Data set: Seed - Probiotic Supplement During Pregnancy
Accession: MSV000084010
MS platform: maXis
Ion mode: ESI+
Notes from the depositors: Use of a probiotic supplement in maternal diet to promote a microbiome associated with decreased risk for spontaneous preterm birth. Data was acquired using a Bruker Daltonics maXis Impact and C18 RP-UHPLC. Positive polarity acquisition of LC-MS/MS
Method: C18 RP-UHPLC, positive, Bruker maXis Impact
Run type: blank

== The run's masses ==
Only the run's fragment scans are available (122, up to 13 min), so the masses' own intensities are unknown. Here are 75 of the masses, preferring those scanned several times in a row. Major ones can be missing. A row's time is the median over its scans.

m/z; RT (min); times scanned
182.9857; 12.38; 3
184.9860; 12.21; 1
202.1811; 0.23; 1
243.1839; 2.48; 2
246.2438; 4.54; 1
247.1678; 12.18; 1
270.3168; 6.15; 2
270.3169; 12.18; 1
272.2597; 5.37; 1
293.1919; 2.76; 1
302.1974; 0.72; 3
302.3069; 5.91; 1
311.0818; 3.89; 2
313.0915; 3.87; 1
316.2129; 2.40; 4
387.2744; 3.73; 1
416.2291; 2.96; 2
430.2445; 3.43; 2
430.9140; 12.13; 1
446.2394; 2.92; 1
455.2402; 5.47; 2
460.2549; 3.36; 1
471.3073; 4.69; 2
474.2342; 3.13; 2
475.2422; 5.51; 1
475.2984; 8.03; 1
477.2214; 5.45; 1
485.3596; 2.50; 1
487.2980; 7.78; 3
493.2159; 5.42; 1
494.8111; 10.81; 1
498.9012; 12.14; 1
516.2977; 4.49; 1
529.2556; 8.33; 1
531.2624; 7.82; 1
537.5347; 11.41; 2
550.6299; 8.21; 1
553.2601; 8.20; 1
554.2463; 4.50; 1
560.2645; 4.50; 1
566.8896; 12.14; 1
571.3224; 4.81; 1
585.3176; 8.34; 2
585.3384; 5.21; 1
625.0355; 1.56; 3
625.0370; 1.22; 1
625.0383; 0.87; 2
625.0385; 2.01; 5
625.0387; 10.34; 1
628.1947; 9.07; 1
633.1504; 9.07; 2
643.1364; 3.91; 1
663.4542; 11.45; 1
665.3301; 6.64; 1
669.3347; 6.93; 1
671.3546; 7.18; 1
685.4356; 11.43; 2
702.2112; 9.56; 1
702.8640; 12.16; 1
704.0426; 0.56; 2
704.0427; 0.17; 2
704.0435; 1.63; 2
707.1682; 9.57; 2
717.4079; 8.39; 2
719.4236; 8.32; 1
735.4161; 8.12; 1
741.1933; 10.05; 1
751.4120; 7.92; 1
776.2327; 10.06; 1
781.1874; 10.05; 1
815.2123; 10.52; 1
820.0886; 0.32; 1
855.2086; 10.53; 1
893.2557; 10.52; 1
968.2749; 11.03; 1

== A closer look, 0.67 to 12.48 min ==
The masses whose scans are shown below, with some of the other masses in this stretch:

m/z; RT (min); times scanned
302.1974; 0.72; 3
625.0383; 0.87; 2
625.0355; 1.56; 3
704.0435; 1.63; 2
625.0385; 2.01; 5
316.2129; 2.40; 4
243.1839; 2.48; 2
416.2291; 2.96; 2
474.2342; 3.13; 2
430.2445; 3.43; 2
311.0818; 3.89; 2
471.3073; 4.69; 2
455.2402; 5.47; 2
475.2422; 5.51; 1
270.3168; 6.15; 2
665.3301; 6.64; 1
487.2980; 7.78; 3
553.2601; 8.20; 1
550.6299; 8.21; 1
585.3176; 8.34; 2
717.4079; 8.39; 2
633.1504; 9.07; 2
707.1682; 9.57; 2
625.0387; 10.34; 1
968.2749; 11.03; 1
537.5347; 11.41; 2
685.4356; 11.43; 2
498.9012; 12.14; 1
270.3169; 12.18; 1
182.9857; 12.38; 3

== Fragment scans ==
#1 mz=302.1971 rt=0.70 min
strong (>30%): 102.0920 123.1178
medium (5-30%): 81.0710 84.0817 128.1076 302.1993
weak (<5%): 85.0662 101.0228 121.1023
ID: [M+H]+ of C15H27NO5; best candidate, uncertain: CC1(C)CC(OC(=O)CCC(=O)O)CC(C)(C)N1CCO. Confidence 0.65.
Annotated peaks: 81.0710: C6H9+ | 84.0817: C5H10N+ | 85.0662: C5H9O+ | 102.0920: C5H12NO+ | 123.1178: C9H15+ (C6H13NO5 lost) | 128.1076: C7H14NO+ (C8H14O4 lost) | 302.1993: C15H28NO5+ precursor
Candidates for C15H27NO5 [M+H]+, with the chance of each: 65% CC1(C)CC(OC(=O)CCC(=O)O)CC(C)(C)N1CCO | 5% CC1(C)CC(O)CC(C)(C)N1CCOC(=O)CCC(=O)O | 4% CCON1C(C)(C)CC(OC(=O)CCC(=O)O)CC1(C)C | 3% CC(O)N1C(C)(C)CC(OC(=O)CCC(=O)O)CC1(C)C | 23% something else

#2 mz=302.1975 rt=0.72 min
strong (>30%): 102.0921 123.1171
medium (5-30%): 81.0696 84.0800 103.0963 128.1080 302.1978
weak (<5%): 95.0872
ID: [M+H]+ of C15H27NO5; best candidate, uncertain: CC1(C)CC(OC(=O)CCC(=O)O)CC(C)(C)N1CCO. Confidence 0.66.
Annotated peaks: 81.0696: C6H9+ | 84.0800: C5H10N+ | 95.0872: C7H11+ | 102.0921: C5H12NO+ | 123.1171: C9H15+ (C6H13NO5 lost) | 128.1080: C7H14NO+ (C8H14O4 lost) | 302.1978: C15H28NO5+ precursor
Candidates for C15H27NO5 [M+H]+, with the chance of each: 66% CC1(C)CC(OC(=O)CCC(=O)O)CC(C)(C)N1CCO | 5% CC1(C)CC(O)CC(C)(C)N1CCOC(=O)CCC(=O)O | 4% CCON1C(C)(C)CC(OC(=O)CCC(=O)O)CC1(C)C | 3% CC(O)N1C(C)(C)CC(OC(=O)CCC(=O)O)CC1(C)C | 22% something else

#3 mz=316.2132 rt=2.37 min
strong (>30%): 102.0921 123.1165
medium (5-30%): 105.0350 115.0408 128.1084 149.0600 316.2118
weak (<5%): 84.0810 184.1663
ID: Likely formula C16H29NO5 ([M+H]+, ion C16H30NO5+). Confidence 0.88. Class: Fatty Acyls.
Annotated peaks: 84.0810: C5H10N+ | 102.0921: C5H12NO+ | 105.0350: C7H5O+ | 115.0408: C5H7O3+ | 123.1165: C9H15+ (C7H15NO5 lost) | 128.1084: C7H14NO+ (C9H16O4 lost) | 149.0600: C9H9O2+ | 316.2118: C16H30NO5+ precursor
Candidates for C16H29NO5 [M+H]+, with the chance of each: 21% COC(=O)CCC(=O)OCCN1C(C)(C)CC(O)CC1(C)C | 6% COC(=O)CCC(=O)OC1CC(C)(C)N(CCO)C(C)(C)C1 (in silico) | 73% something else

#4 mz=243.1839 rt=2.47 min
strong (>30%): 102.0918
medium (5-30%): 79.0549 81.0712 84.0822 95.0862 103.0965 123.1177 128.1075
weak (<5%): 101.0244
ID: Fragments with one fitting formula: 123.1177 C9H15+, 95.0862 C7H11+, 84.0822 C5H10N+, 81.0712 C6H9+, 79.0549 C6H7+. Often a marker: 84.0822 (lysine or pipecolate immonium); isomers are possible. Formula: undetermined. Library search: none.

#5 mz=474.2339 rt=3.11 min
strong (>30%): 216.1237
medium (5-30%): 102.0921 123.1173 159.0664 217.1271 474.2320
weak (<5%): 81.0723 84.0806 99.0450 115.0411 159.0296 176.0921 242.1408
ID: Tentative composition C22H36NO10+. Confidence 0.50.
Annotated peaks: 99.0450: C5H7O2+ | 102.0921: C5H12NO+ | 123.1173: C9H15+ | 159.0664: C7H11O4+ | 176.0921: C7H14NO4+ | 216.1237: C10H18NO4+ | 242.1408: C12H20NO4+ | 474.2320: C22H36NO10+ precursor

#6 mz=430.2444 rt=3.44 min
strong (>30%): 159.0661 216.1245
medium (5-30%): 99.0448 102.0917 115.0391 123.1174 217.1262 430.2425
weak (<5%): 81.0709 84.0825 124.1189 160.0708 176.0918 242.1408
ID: Likely COC(=O)CCC(=O)OCCN1C(C)(C)CC(OC(=O)CCC(=O)OC)CC1(C)C (C21H35NO8, [M+H]+). Confidence 0.78.
Annotated peaks: 99.0448: C5H7O2+ | 102.0917: C5H12NO+ | 115.0391: C5H7O3+ from *C(=O)CCC(=O)OC | 123.1174: C9H15+ | 159.0661: C7H11O4+ from *CCOC(=O)CCC(=O)OC | 216.1245: C10H18NO4+ | 430.2425: C21H36NO8+ precursor
Candidates for C21H35NO8 [M+H]+, with the chance of each: 78% COC(=O)CCC(=O)OCCN1C(C)(C)CC(OC(=O)CCC(=O)OC)CC1(C)C | 22% something else

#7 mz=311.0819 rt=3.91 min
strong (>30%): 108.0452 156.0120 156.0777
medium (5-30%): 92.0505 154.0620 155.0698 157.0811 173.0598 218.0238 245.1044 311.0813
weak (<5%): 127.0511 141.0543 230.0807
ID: Likely Sulfadimethoxine, COc1cc(NS(=O)(=O)c2ccc(N)cc2)nc(OC)n1 (C12H14N4O4S, [M+H]+). Confidence 0.79. Class: Benzene and substituted derivatives.
Annotated peaks: 92.0505: C6H6N+ from *c1ccc(N)cc1 | 108.0452: C6H6NO+ | 141.0543: C7H9O3+ (C5H6N4OS lost) | 154.0620: C6H8N3O2+ from *Nc1cc(OC)nc(OC)n1 | 155.0698: C8H11O3+ (C4H4N4OS lost) | 156.0120: C6H6NO2S+ from *S(=O)(=O)c1ccc(N)cc1 | 156.0777: C6H10N3O2+ from *Nc1cc(OC)nc(OC)n1 | 218.0238: C6H8N3O4S+ from *S(=O)(=O)Nc1cc(OC)nc(OC)n1 | 245.1044: C12H13N4O2+ (H2O2S lost) | 311.0813: C12H15N4O4S+ precursor
Candidates for C12H14N4O4S [M+H]+, with the chance of each: 79% Sulfadimethoxine, COc1cc(NS(=O)(=O)c2ccc(N)cc2)nc(OC)n1 | 9% sulphamoprine, COc1cc(OC)nc(NS(=O)(=O)c2ccc(N)cc2)n1 | 5% Sulfadoxine, COc1ncnc(NS(=O)(=O)c2ccc(N)cc2)c1OC | 7% something else

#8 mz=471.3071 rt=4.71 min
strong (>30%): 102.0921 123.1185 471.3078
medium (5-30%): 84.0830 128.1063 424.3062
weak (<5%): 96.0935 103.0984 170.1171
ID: Likely formula C24H42N2O7 ([M+H]+, ion C24H43N2O7+). Confidence 0.79.
Annotated peaks: 102.0921: C5H12NO+ | 123.1185: C9H15+ | 128.1063: C7H14NO+ | 471.3078: C24H43N2O7+ precursor

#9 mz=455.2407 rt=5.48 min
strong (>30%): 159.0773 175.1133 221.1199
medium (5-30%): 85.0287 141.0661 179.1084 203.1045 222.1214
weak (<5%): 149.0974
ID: Ranked ion formulas (unconfirmed): C25H36NaO6+, score 0.08; C22H35N2O8+, score 0.08. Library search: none.

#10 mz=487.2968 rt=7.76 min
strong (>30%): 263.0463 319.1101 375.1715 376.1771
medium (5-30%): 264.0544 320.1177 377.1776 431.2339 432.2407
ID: [M+H]+ of C29H43O4P; best candidate, uncertain: CC(C)(C)c1cc2c(c(C(C)(C)C)c1)OP(=O)(O)Oc1c(cc(C(C)(C)C)cc1C(C)(C)C)C2. Confidence 0.53. Class: Organic phosphoric acids and derivatives.
Annotated peaks: 263.0463: C13H12O4P+ | 319.1101: C17H20O4P+ (C12H24 lost) | 375.1715: C21H28O4P+ (C8H16 lost) | 431.2339: C25H36O4P+ (C4H8 lost)
Candidates for C29H43O4P [M+H]+, with the chance of each: 53% CC(C)(C)c1cc2c(c(C(C)(C)C)c1)OP(=O)(O)Oc1c(cc(C(C)(C)C)cc1C(C)(C)C)C2 | 4% CC(C)(C)c1ccc2c(C(C)(C)C)c1Cc1c(C(C)(C)C)ccc(c1C(C)(C)C)OP(=O)(O)O2 | 4% COP1(=O)Oc2c(cc(C(C)(C)C)cc2C(C)(C)C)-c2cc(C(C)(C)C)cc(C(C)(C)C)c2O1 | 4% CC(C)(C)c1cc2c(c(C(C)(C)C)c1)Cc1c(cc(C(C)(C)C)cc1C(C)(C)C)OP(=O)(O)O2 | 35% something else

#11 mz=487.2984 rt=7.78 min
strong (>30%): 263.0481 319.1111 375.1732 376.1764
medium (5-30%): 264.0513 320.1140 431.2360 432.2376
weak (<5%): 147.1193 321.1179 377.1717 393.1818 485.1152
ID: [M+H]+ of C29H43O4P; best candidate, uncertain: CC(C)(C)c1cc2c(c(C(C)(C)C)c1)OP(=O)(O)Oc1c(cc(C(C)(C)C)cc1C(C)(C)C)C2. Confidence 0.58. Class: Organic phosphoric acids and derivatives.
Annotated peaks: 319.1111: C17H20O4P+ (C12H24 lost) | 375.1732: C21H28O4P+ (C8H16 lost) | 431.2360: C25H36O4P+ (C4H8 lost)
Candidates for C29H43O4P [M+H]+, with the chance of each: 58% CC(C)(C)c1cc2c(c(C(C)(C)C)c1)OP(=O)(O)Oc1c(cc(C(C)(C)C)cc1C(C)(C)C)C2 | 42% something else

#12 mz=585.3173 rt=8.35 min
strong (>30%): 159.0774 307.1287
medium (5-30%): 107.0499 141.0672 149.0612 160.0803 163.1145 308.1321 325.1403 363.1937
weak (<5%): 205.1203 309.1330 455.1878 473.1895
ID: Likely CC(C)(C)c1cc(CCC(=O)OCCNC(=O)C(=O)NCCOC(=O)CCc2ccc(O)c(C(C)(C)C)c2)ccc1O (C32H44N2O8, [M+H]+). Confidence 0.71. Class: Carboxylic acids and derivatives.
Annotated peaks: 107.0499: C7H7O+ hydroxybenzyl | 141.0672: C6H9N2O2+ | 149.0612: C9H9O2+ | 159.0774: C6H11N2O3+ | 307.1287: C15H19N2O5+
Candidates for C32H44N2O8 [M+H]+, with the chance of each: 71% CC(C)(C)c1cc(CCC(=O)OCCNC(=O)C(=O)NCCOC(=O)CCc2ccc(O)c(C(C)(C)C)c2)ccc1O | 29% something else

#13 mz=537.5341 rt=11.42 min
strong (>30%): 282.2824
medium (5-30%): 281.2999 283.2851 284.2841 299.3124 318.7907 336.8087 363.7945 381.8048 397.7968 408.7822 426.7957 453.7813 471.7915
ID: [M+H]+ of C34H68N2O2; a weak lead is N-[2-(hexadecanoylamino)ethyl]hexadecanamide, CCCCCCCCCCCCCCCC(=O)NCCNC(=O)CCCCCCCCCCCCCCC or something close to it.

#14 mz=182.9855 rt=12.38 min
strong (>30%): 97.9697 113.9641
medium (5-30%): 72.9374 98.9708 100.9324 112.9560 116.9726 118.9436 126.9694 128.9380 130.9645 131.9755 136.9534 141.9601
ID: Reads as inorganic or metal-containing ion. Confidence 0.80.

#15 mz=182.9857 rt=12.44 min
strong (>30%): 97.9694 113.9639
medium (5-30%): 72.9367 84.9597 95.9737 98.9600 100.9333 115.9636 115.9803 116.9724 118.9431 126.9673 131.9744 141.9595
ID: Reads as inorganic or metal-containing ion. Confidence 0.80.

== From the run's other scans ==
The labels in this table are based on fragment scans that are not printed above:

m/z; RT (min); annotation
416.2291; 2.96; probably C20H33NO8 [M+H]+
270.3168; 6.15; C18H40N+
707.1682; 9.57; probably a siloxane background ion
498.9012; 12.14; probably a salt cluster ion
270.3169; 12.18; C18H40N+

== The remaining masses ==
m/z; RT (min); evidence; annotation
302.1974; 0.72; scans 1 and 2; tentatively CC1(C)CC(OC(=O)CCC(=O)O)CC(C)(C)N1CCO, C15H27NO5 [M+H]+, usually a lab contaminant
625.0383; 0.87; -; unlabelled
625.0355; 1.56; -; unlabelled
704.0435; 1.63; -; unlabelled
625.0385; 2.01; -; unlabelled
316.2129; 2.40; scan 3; probably C16H29NO5 [M+H]+
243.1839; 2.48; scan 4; unlabelled
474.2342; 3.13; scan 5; tentatively C22H36NO10+
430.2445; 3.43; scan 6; likely COC(=O)CCC(=O)OCCN1C(C)(C)CC(OC(=O)CCC(=O)OC)CC1(C)C, C21H35NO8 [M+H]+, usually a lab contaminant
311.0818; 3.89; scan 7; likely Sulfadimethoxine, C12H14N4O4S [M+H]+, often an added standard
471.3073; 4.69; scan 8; probably C24H42N2O7 [M+H]+
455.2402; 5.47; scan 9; unlabelled
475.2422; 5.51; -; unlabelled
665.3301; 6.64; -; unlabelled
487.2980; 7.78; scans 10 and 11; tentatively CC(C)(C)c1cc2c(c(C(C)(C)C)c1)OP(=O)(O)Oc1c(cc(C(C)(C)C)cc1C(C)(C)C)C2, C29H43O4P [M+H]+, usually a lab contaminant
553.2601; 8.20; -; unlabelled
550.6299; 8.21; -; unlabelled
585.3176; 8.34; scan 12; likely CC(C)(C)c1cc(CCC(=O)OCCNC(=O)C(=O)NCCOC(=O)CCc2ccc(O)c(C(C)(C)C)c2)ccc1O, C32H44N2O8 [M+H]+, usually a lab contaminant
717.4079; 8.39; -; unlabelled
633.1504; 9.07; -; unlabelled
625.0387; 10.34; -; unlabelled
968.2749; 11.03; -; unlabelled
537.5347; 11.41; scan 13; tentatively N-[2-(hexadecanoylamino)ethyl]hexadecanamide or an isomer, C34H68N2O2 [M+H]+, usually a lab contaminant
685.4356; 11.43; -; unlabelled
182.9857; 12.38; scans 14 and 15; probably an inorganic or metal-containing ion